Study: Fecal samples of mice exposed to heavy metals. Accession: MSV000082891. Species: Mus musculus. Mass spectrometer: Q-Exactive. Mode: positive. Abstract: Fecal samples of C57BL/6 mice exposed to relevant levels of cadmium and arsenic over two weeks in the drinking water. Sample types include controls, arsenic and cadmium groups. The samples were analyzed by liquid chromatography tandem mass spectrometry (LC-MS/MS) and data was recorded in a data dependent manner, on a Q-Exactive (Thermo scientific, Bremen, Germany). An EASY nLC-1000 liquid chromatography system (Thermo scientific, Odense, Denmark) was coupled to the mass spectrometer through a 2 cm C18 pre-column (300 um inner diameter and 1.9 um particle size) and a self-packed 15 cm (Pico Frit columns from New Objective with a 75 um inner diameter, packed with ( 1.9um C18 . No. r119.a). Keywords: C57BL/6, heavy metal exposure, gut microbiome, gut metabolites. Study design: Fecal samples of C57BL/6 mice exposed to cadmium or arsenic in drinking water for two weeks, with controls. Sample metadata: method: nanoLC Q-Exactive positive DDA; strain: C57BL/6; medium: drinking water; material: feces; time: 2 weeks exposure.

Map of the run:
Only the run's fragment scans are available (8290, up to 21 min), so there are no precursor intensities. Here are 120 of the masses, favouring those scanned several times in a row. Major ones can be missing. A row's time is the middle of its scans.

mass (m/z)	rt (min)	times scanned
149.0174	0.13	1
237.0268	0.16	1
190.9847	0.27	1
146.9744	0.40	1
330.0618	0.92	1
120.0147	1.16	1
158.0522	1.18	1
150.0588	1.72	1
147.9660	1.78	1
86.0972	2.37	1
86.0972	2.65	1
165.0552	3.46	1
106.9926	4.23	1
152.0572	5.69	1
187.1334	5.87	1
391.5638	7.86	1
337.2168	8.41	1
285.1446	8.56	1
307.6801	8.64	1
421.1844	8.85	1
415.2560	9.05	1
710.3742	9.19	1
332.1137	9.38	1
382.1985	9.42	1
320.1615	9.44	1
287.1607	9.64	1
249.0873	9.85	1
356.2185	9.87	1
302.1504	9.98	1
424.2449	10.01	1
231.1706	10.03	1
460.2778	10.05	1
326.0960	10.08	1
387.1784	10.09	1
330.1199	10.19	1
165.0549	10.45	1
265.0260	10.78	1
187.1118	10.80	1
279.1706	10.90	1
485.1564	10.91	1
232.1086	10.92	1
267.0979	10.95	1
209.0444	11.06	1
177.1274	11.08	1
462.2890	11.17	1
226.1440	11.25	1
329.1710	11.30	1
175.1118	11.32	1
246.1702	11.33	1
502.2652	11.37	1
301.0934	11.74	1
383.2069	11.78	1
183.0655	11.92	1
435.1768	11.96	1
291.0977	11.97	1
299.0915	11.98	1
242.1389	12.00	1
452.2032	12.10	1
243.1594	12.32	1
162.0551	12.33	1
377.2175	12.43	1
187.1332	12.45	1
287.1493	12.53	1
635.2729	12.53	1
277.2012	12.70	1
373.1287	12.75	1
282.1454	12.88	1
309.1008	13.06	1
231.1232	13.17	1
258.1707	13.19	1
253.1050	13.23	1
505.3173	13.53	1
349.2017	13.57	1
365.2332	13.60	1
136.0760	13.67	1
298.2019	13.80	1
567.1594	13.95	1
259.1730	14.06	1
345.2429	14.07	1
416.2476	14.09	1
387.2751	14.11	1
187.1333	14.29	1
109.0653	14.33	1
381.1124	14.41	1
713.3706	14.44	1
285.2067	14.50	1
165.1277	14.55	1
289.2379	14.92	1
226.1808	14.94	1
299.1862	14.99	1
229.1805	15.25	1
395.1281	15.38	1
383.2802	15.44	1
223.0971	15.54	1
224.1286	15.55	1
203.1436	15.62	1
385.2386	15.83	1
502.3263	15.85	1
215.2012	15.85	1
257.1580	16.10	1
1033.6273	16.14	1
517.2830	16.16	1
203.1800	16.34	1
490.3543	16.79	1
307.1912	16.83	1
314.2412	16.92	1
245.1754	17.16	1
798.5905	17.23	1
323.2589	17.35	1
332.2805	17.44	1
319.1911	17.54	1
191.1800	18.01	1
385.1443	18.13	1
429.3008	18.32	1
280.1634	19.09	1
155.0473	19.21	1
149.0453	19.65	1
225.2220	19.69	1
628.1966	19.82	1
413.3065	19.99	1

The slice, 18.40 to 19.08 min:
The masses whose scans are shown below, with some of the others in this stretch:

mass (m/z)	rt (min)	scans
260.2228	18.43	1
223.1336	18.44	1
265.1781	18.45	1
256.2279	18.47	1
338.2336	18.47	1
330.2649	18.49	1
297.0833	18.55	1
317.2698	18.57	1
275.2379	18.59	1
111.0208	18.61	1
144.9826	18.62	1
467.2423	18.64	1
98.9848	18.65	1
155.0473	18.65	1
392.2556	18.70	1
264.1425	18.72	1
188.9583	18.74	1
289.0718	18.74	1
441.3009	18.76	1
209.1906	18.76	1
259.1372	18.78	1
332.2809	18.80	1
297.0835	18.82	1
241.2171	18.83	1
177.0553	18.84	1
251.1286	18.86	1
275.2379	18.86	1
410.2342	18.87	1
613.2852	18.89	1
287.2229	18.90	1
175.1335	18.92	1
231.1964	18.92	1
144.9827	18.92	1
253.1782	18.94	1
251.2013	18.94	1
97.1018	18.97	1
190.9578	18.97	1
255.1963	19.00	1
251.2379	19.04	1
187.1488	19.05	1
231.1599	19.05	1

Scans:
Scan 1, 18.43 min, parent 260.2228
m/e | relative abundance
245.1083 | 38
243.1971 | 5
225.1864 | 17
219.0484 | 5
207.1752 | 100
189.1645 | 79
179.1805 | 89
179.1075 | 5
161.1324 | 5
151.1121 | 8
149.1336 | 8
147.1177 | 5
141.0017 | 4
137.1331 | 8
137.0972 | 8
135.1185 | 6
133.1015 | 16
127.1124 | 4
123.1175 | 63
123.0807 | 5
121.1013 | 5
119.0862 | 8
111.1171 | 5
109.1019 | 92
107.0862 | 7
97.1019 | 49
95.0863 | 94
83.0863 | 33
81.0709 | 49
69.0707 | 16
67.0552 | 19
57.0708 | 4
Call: Level 3: related to the [M+NH4]+ ion of Nephrosteranic acid, CCCCCCCCCCCC1OC(=O)C(C)C1C(=O)O, with -C3H4O (-56.0262 Da). So [M+NH4]+ of C14H26O3. The formula is firmer than the structure.
Peak formulas, by exact mass:
  m/z 243.1971 C14H27O3+
  m/z 225.1864 C14H25O2+
  m/z 207.1752 C14H23O+
  m/z 189.1645 C14H21+
  m/z 179.1805 C13H23+
  m/z 161.1324 C12H17+
  m/z 147.1177 C11H15+
  m/z 137.1331 C10H17+
  m/z 137.0972 C9H13O+
  m/z 135.1185 C10H15+
  m/z 133.1015 C10H13+
  m/z 123.1175 C9H15+
  m/z 123.0807 C8H11O+
  m/z 121.1013 C9H13+
  m/z 119.0862 C9H11+
  m/z 109.1019 C8H13+
  m/z 107.0862 C8H11+
  m/z 97.1019 C7H13+
  m/z 95.0863 C7H11+
  m/z 83.0863 C6H11+
  m/z 81.0709 C6H9+
  m/z 69.0707 C5H9+
  m/z 67.0552 C5H7+
  m/z 57.0708 C4H9+

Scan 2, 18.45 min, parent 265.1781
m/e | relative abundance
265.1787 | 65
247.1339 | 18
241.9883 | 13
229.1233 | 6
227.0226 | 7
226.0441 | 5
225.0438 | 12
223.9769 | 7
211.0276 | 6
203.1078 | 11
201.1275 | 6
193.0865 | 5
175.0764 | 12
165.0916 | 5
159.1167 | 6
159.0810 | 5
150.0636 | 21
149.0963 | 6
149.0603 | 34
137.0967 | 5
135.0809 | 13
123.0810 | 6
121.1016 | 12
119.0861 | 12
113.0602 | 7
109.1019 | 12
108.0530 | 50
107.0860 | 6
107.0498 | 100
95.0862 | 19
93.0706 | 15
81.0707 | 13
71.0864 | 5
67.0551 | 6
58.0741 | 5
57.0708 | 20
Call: Appears at about the same time as scan 1, and the two masses fit one molecule, C14H26O3, as [M+NH4]+ there and [M+Na]+ here. That would make the ion C14H26NaO3+.
Peak formulas, by exact mass:
  m/z 265.1787 C14H26NaO3+ (precursor)
  m/z 137.0967 C9H13O+
  m/z 135.0809 C9H11O+
  m/z 123.0810 C8H11O+
  m/z 121.1016 C9H13+
  m/z 119.0861 C9H11+
  m/z 113.0602 C6H9O2+
  m/z 109.1019 C8H13+
  m/z 107.0860 C8H11+
  m/z 107.0498 C7H7O+
  m/z 95.0862 C7H11+
  m/z 93.0706 C7H9+
  m/z 81.0707 C6H9+
  m/z 71.0864 C5H11+
  m/z 67.0551 C5H7+
  m/z 57.0708 C4H9+

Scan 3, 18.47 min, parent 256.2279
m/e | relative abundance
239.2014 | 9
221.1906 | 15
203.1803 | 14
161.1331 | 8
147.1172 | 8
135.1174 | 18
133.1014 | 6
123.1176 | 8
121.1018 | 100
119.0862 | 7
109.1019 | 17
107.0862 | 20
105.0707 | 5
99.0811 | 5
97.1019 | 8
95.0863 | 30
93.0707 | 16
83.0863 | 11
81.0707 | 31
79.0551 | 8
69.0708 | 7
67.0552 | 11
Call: Ion formula C15H30NO2+; adduct and structure open. (p = 1.00).
Peak formulas, by exact mass:
  m/z 239.2014 C15H27O2+
  m/z 221.1906 C15H25O+
  m/z 203.1803 C15H23+
  m/z 161.1331 C12H17+
  m/z 135.1174 C10H15+
  m/z 133.1014 C10H13+
  m/z 123.1176 C9H15+
  m/z 121.1018 C9H13+
  m/z 119.0862 C9H11+
  m/z 109.1019 C8H13+
  m/z 107.0862 C8H11+
  m/z 105.0707 C8H9+
  m/z 99.0811 C6H11O+
  m/z 97.1019 C7H13+
  m/z 95.0863 C7H11+
  m/z 93.0707 C7H9+
  m/z 83.0863 C6H11+
  m/z 81.0707 C6H9+
  m/z 79.0551 C6H7+
  m/z 69.0708 C5H9+
  m/z 67.0552 C5H7+

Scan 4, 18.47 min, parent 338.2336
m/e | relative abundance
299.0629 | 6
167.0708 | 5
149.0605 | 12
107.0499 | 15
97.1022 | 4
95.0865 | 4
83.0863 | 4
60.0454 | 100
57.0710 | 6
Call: Ion formula C19H32NO4+; adduct and structure open. (p = 0.98).
Peak formulas, by exact mass:
  m/z 167.0708 C9H11O3+
  m/z 149.0605 C9H9O2+
  m/z 107.0499 C7H7O+
  m/z 97.1022 C7H13+
  m/z 95.0865 C7H11+
  m/z 83.0863 C6H11+
  m/z 60.0454 C2H6NO+
  m/z 57.0710 C4H9+

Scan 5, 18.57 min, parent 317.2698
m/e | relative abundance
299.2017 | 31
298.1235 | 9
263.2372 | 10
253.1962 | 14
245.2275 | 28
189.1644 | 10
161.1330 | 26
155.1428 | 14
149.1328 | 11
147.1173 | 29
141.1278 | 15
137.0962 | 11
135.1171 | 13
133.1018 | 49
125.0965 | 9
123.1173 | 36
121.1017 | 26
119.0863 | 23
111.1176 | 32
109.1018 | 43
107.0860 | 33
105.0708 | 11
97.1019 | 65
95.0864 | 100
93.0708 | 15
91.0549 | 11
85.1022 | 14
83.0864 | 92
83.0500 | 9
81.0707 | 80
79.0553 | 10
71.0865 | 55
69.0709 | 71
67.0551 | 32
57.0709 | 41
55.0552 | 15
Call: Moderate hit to 9,10-Dihydroxystearic acid, C(CCCCC)CCC(O)C(O)CCCCCCCC(=O)O; C18H36O4 as [M+H]+. The formula is firmer than the structure. Branching and double-bond position are not determined by this spectrum. Class: Lipids and lipid-like molecules > Fatty Acyls.
Peak formulas, by exact mass:
  m/z 263.2372 C18H31O+
  m/z 109.1018 C8H13+
  m/z 97.1019 C7H13+
  m/z 95.0864 C7H11+
  m/z 83.0864 C6H11+
  m/z 81.0707 C6H9+
  m/z 71.0865 C5H11+
  m/z 69.0709 C5H9+
  m/z 67.0551 C5H7+
  m/z 57.0709 C4H9+
  m/z 55.0552 C4H7+

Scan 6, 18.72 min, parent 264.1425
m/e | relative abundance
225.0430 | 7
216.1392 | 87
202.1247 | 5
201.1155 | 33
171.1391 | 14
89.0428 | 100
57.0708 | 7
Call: Best ion formula, uncertain: C15H22NOS+. (p = 0.68).
Peak formulas, by exact mass:
  m/z 216.1392 C14H18NO+
  m/z 202.1247 C13H16NO+
  m/z 201.1155 C13H15NO+•
  m/z 89.0428 C4H9S+
  m/z 57.0708 C4H9+

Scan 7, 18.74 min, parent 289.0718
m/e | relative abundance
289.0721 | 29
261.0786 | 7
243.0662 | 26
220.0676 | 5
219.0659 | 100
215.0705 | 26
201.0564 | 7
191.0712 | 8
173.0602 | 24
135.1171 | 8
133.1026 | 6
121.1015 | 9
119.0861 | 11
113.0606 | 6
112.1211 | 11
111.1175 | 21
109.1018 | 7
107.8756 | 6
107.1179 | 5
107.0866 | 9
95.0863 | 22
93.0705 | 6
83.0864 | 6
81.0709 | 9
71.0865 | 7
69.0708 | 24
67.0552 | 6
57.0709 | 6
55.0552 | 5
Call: Likely formula C15H12O6 ([M+H]+, ion C15H13O6+). (p = 0.72).
Peak formulas, by exact mass:
  m/z 289.0721 C15H13O6+ (precursor)
  m/z 261.0786 C14H13O5+
  m/z 243.0662 C14H11O4+
  m/z 219.0659 C12H11O4+
  m/z 215.0705 C13H11O3+
  m/z 201.0564 C12H9O3+
  m/z 191.0712 C11H11O3+
  m/z 173.0602 C11H9O2+
  m/z 93.0705 C7H9+
  m/z 67.0552 C5H7+
  m/z 55.0552 C4H7+

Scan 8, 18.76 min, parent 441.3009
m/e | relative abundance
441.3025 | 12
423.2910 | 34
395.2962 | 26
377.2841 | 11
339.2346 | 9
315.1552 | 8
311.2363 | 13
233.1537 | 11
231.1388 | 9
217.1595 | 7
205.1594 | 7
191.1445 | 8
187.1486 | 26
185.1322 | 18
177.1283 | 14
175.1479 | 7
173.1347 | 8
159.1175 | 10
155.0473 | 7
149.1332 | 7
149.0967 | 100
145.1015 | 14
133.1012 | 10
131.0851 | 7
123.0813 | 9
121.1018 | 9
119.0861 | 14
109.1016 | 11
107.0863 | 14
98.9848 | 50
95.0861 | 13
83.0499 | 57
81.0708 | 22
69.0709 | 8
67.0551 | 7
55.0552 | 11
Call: Ion formula C28H41O4+; adduct and structure open. (p = 1.00).
Peak formulas, by exact mass:
  m/z 441.3025 C28H41O4+ (precursor)
  m/z 423.2910 C28H39O3+
  m/z 395.2962 C27H39O2+
  m/z 339.2346 C23H31O2+
  m/z 231.1388 C15H19O2+
  m/z 217.1595 C15H21O+
  m/z 205.1594 C14H21O+
  m/z 191.1445 C13H19O+
  m/z 187.1486 C14H19+
  m/z 177.1283 C12H17O+
  m/z 159.1175 C12H15+
  m/z 149.1332 C11H17+
  m/z 149.0967 C10H13O+
  m/z 145.1015 C11H13+
  m/z 133.1012 C10H13+
  m/z 123.0813 C8H11O+
  m/z 121.1018 C9H13+
  m/z 119.0861 C9H11+
  m/z 109.1016 C8H13+
  m/z 107.0863 C8H11+
  m/z 95.0861 C7H11+
  m/z 83.0499 C5H7O+
  m/z 81.0708 C6H9+
  m/z 69.0709 C5H9+
  m/z 67.0551 C5H7+
  m/z 55.0552 C4H7+

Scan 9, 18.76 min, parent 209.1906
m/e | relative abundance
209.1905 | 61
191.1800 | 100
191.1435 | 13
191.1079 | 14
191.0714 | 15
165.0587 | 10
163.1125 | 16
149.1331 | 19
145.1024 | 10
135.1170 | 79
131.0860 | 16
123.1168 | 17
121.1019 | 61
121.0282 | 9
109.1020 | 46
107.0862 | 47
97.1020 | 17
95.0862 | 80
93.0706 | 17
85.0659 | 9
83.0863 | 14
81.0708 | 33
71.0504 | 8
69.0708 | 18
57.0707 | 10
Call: Ion formula C14H25O+; adduct and structure open. (p = 1.00). Likely class: Fatty Acyls.
Peak formulas, by exact mass:
  m/z 209.1905 C14H25O+ (precursor)
  m/z 191.1800 C14H23+
  m/z 149.1331 C11H17+
  m/z 135.1170 C10H15+
  m/z 123.1168 C9H15+
  m/z 121.1019 C9H13+
  m/z 109.1020 C8H13+
  m/z 107.0862 C8H11+
  m/z 97.1020 C7H13+
  m/z 95.0862 C7H11+
  m/z 93.0706 C7H9+
  m/z 85.0659 C5H9O+
  m/z 83.0863 C6H11+
  m/z 81.0708 C6H9+
  m/z 71.0504 C4H7O+
  m/z 69.0708 C5H9+
  m/z 57.0707 C4H9+

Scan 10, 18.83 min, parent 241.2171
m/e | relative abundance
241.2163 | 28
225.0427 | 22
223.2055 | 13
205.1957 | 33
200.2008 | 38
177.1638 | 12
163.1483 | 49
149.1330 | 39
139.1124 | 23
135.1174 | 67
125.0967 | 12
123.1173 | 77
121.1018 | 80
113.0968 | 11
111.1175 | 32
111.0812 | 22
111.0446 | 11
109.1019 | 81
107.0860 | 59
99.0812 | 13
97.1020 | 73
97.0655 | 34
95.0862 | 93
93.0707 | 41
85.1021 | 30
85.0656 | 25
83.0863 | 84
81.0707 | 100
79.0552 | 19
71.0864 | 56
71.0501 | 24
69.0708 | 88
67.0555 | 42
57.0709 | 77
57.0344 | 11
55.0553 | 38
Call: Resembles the [M+H-H2O]+ spectrum of 16-hydroxypalmitic acid (O=C(O)CCCCCCCCCCCCCCCO, m/z 255.2319); the precursor differs by -CH2. That gives C15H29O2+. The link is tentative.
Peak formulas, by exact mass:
  m/z 241.2163 C15H29O2+ (precursor)
  m/z 205.1957 C15H25+
  m/z 177.1638 C13H21+
  m/z 163.1483 C12H19+
  m/z 139.1124 C9H15O+
  m/z 125.0967 C8H13O+
  m/z 123.1173 C9H15+
  m/z 121.1018 C9H13+
  m/z 111.1175 C8H15+
  m/z 111.0812 C7H11O+
  m/z 109.1019 C8H13+
  m/z 107.0860 C8H11+
  m/z 99.0812 C6H11O+
  m/z 97.1020 C7H13+
  m/z 97.0655 C6H9O+
  m/z 95.0862 C7H11+
  m/z 93.0707 C7H9+
  m/z 85.1021 C6H13+
  m/z 85.0656 C5H9O+
  m/z 83.0863 C6H11+
  m/z 81.0707 C6H9+
  m/z 79.0552 C6H7+
  m/z 71.0864 C5H11+
  m/z 71.0501 C4H7O+
  m/z 69.0708 C5H9+
  m/z 67.0555 C5H7+
  m/z 57.0709 C4H9+
  m/z 57.0344 C3H5O+
  m/z 55.0553 C4H7+

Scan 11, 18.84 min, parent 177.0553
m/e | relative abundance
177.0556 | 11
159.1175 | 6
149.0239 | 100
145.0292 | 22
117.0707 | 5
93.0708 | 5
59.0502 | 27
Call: Best ion formula, uncertain: C10H9O3+. (p = 0.87).
Peak formulas, by exact mass:
  m/z 177.0556 C10H9O3+ (precursor)
  m/z 149.0239 C8H5O3+
  m/z 145.0292 C9H5O2+
  m/z 93.0708 C7H9+

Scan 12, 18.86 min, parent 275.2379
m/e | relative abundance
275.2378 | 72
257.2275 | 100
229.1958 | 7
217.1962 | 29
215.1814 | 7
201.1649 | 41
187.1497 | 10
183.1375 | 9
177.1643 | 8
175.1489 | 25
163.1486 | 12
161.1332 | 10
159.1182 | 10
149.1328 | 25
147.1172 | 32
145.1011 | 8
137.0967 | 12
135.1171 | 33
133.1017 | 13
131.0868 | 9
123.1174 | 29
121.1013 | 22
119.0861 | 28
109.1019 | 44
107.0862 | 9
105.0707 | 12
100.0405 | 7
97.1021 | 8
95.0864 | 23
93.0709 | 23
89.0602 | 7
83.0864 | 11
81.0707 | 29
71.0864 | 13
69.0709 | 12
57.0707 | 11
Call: Ion formula C19H31O+; adduct and structure open. (p = 1.00).
Peak formulas, by exact mass:
  m/z 275.2378 C19H31O+ (precursor)
  m/z 257.2275 C19H29+
  m/z 229.1958 C17H25+
  m/z 217.1962 C16H25+
  m/z 215.1814 C16H23+
  m/z 201.1649 C15H21+
  m/z 187.1497 C14H19+
  m/z 177.1643 C13H21+
  m/z 175.1489 C13H19+
  m/z 163.1486 C12H19+
  m/z 161.1332 C12H17+
  m/z 159.1182 C12H15+
  m/z 149.1328 C11H17+
  m/z 147.1172 C11H15+
  m/z 145.1011 C11H13+
  m/z 137.0967 C9H13O+
  m/z 135.1171 C10H15+
  m/z 133.1017 C10H13+
  m/z 131.0868 C10H11+
  m/z 123.1174 C9H15+
  m/z 121.1013 C9H13+
  m/z 119.0861 C9H11+
  m/z 109.1019 C8H13+
  m/z 107.0862 C8H11+
  m/z 105.0707 C8H9+
  m/z 97.1021 C7H13+
  m/z 95.0864 C7H11+
  m/z 93.0709 C7H9+
  m/z 83.0864 C6H11+
  m/z 81.0707 C6H9+
  m/z 71.0864 C5H11+
  m/z 69.0709 C5H9+
  m/z 57.0707 C4H9+

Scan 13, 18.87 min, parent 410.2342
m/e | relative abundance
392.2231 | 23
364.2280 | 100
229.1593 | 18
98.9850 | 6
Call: Likely formula C25H31NO4 ([M+H]+, ion C25H32NO4+). (p = 0.91).
Peak formulas, by exact mass:
  m/z 392.2231 C25H30NO3+
  m/z 364.2280 C24H30NO2+
  m/z 229.1593 C16H21O+

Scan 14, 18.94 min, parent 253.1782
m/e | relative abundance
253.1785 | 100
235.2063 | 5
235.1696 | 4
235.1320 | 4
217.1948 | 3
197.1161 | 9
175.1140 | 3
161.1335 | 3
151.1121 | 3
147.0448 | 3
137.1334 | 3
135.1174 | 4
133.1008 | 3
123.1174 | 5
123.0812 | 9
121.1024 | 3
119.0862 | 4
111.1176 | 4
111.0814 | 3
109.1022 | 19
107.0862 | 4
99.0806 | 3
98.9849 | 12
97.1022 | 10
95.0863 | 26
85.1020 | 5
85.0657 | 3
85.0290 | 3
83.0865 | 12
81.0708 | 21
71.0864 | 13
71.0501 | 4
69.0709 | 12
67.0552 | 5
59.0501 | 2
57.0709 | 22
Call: Likely formula C13H26O3 ([M+Na]+, ion C13H26NaO3+). This ion alone may not settle the call. (p = 0.92).
Peak formulas, by exact mass:
  m/z 253.1785 C13H26NaO3+ (precursor)
  m/z 197.1161 C9H18NaO3+
  m/z 161.1335 C12H17+
  m/z 151.1121 C10H15O+
  m/z 137.1334 C10H17+
  m/z 135.1174 C10H15+
  m/z 123.1174 C9H15+
  m/z 123.0812 C8H11O+
  m/z 121.1024 C9H13+
  m/z 119.0862 C9H11+
  m/z 111.1176 C8H15+
  m/z 111.0814 C7H11O+
  m/z 109.1022 C8H13+
  m/z 107.0862 C8H11+
  m/z 99.0806 C6H11O+
  m/z 97.1022 C7H13+
  m/z 95.0863 C7H11+
  m/z 85.1020 C6H13+
  m/z 85.0657 C5H9O+
  m/z 85.0290 C4H5O2+
  m/z 83.0865 C6H11+
  m/z 81.0708 C6H9+
  m/z 71.0864 C5H11+
  m/z 71.0501 C4H7O+
  m/z 69.0709 C5H9+
  m/z 67.0552 C5H7+
  m/z 59.0501 C3H7O+
  m/z 57.0709 C4H9+

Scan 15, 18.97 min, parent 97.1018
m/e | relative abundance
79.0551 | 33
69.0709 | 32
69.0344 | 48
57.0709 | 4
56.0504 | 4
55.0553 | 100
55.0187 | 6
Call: Ion formula C7H13+; adduct and structure open. Possibly formed in the source. (p = 0.97).
Peak formulas, by exact mass:
  m/z 69.0709 C5H9+
  m/z 57.0709 C4H9+
  m/z 55.0553 C4H7+

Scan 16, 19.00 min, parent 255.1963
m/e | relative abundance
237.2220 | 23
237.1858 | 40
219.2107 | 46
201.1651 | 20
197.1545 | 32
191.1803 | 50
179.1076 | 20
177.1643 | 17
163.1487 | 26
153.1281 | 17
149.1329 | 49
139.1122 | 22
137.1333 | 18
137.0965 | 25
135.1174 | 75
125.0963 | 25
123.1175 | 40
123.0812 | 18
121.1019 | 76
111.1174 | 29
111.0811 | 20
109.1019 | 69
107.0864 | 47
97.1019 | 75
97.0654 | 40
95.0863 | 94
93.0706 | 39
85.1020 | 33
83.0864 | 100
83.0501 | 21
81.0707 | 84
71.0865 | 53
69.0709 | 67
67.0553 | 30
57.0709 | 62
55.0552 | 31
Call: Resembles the [M+H]+ spectrum of FA 14:1 (m/z 227.2006); the precursor differs by +CO. Formula C15H26O3, [M+H]+. The link is tentative.
Peak formulas, by exact mass:
  m/z 237.1858 C15H25O2+
  m/z 191.1803 C14H23+
  m/z 153.1281 C10H17O+
  m/z 149.1329 C11H17+
  m/z 139.1122 C9H15O+
  m/z 137.1333 C10H17+
  m/z 137.0965 C9H13O+
  m/z 135.1174 C10H15+
  m/z 125.0963 C8H13O+
  m/z 123.1175 C9H15+
  m/z 123.0812 C8H11O+
  m/z 121.1019 C9H13+
  m/z 111.1174 C8H15+
  m/z 111.0811 C7H11O+
  m/z 109.1019 C8H13+
  m/z 107.0864 C8H11+
  m/z 97.1019 C7H13+
  m/z 97.0654 C6H9O+
  m/z 95.0863 C7H11+
  m/z 93.0706 C7H9+
  m/z 85.1020 C6H13+
  m/z 83.0864 C6H11+
  m/z 83.0501 C5H7O+
  m/z 81.0707 C6H9+
  m/z 71.0865 C5H11+
  m/z 69.0709 C5H9+
  m/z 67.0553 C5H7+
  m/z 57.0709 C4H9+
  m/z 55.0552 C4H7+

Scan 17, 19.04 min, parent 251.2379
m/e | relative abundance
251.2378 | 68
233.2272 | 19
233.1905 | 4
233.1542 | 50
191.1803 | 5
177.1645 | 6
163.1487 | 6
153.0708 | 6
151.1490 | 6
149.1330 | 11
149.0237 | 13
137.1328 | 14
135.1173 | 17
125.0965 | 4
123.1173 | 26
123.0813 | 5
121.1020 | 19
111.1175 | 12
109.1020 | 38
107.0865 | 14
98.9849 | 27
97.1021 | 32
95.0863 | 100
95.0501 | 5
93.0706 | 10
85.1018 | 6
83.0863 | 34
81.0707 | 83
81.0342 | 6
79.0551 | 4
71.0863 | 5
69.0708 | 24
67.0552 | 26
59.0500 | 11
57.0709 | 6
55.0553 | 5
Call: Ion formula C17H31O+; adduct and structure open. (p = 1.00).
Peak formulas, by exact mass:
  m/z 251.2378 C17H31O+ (precursor)
  m/z 233.2272 C17H29+
  m/z 191.1803 C14H23+
  m/z 177.1645 C13H21+
  m/z 163.1487 C12H19+
  m/z 151.1490 C11H19+
  m/z 149.1330 C11H17+
  m/z 137.1328 C10H17+
  m/z 135.1173 C10H15+
  m/z 125.0965 C8H13O+
  m/z 123.1173 C9H15+
  m/z 123.0813 C8H11O+
  m/z 121.1020 C9H13+
  m/z 111.1175 C8H15+
  m/z 109.1020 C8H13+
  m/z 107.0865 C8H11+
  m/z 97.1021 C7H13+
  m/z 95.0863 C7H11+
  m/z 95.0501 C6H7O+
  m/z 93.0706 C7H9+
  m/z 85.1018 C6H13+
  m/z 83.0863 C6H11+
  m/z 81.0707 C6H9+
  m/z 81.0342 C5H5O+
  m/z 79.0551 C6H7+
  m/z 71.0863 C5H11+
  m/z 69.0708 C5H9+
  m/z 67.0552 C5H7+
  m/z 59.0500 C3H7O+
  m/z 57.0709 C4H9+
  m/z 55.0553 C4H7+

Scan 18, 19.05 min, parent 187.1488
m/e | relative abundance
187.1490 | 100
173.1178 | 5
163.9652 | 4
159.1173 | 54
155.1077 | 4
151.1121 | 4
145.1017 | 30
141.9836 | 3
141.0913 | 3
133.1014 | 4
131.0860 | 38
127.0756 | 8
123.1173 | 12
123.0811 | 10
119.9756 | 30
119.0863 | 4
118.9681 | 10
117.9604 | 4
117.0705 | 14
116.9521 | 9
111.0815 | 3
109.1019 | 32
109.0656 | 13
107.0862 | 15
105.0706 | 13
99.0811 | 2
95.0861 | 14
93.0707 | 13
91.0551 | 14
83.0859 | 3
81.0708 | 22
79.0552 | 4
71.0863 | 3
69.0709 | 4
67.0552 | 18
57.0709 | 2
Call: Ion formula C14H19+; adduct and structure open. (p = 0.98).
Peak formulas, by exact mass:
  m/z 187.1490 C14H19+ (precursor)
  m/z 159.1173 C12H15+
  m/z 145.1017 C11H13+
  m/z 133.1014 C10H13+
  m/z 131.0860 C10H11+
  m/z 123.1173 C9H15+
  m/z 119.0863 C9H11+
  m/z 117.0705 C9H9+
  m/z 109.1019 C8H13+
  m/z 107.0862 C8H11+
  m/z 105.0706 C8H9+
  m/z 95.0861 C7H11+
  m/z 93.0707 C7H9+
  m/z 91.0551 C7H7+
  m/z 83.0859 C6H11+
  m/z 81.0708 C6H9+
  m/z 79.0552 C6H7+
  m/z 71.0863 C5H11+
  m/z 69.0709 C5H9+
  m/z 67.0552 C5H7+
  m/z 57.0709 C4H9+

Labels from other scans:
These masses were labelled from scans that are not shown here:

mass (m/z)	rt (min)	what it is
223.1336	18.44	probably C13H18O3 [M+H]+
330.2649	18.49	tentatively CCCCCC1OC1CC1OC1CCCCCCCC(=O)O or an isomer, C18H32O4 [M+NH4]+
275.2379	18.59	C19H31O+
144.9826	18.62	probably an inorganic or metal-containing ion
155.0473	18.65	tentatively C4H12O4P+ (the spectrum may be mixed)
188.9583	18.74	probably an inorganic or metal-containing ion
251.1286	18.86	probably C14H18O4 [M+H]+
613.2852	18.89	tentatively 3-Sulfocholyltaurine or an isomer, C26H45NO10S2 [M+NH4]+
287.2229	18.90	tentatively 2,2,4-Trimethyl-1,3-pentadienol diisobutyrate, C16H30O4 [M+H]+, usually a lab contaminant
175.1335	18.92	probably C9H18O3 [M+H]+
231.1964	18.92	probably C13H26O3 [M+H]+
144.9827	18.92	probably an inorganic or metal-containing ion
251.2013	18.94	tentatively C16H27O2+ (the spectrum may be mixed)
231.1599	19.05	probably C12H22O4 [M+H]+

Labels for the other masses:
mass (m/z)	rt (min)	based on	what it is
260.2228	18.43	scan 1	probably C14H26O3 [M+NH4]+
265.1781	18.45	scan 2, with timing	probably [M+Na]+ of the molecule that gives 260.2228 (C14H26O3)
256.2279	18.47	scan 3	C15H30NO2+
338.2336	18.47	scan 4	C19H32NO4+
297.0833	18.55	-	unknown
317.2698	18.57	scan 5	tentatively 9,10-Dihydroxystearic acid or an isomer, C18H36O4 [M+H]+
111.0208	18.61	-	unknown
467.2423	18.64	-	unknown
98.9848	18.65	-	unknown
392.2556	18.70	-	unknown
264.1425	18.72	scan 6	tentatively C15H22NOS+
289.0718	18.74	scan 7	probably C15H12O6 [M+H]+
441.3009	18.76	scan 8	C28H41O4+
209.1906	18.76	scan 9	C14H25O+
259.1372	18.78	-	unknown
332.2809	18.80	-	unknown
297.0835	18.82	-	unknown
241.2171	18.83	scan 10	C15H29O2+
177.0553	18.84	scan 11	tentatively C10H9O3+
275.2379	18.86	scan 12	C19H31O+
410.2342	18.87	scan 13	probably C25H31NO4 [M+H]+
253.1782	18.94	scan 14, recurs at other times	probably C13H26O3 [M+Na]+ (perhaps background, or a peak's tail)
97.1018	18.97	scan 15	probably C7H13+
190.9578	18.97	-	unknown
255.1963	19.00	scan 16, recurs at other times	probably C15H26O3 [M+H]+ (perhaps background, or a peak's tail)
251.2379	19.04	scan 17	C17H31O+
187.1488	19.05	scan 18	C14H19+

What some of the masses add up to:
- At 18.43 min, 2 masses probably come from one molecule, C14H26O3: 260.2228 [M+NH4]+ and 265.1781 [M+Na]+.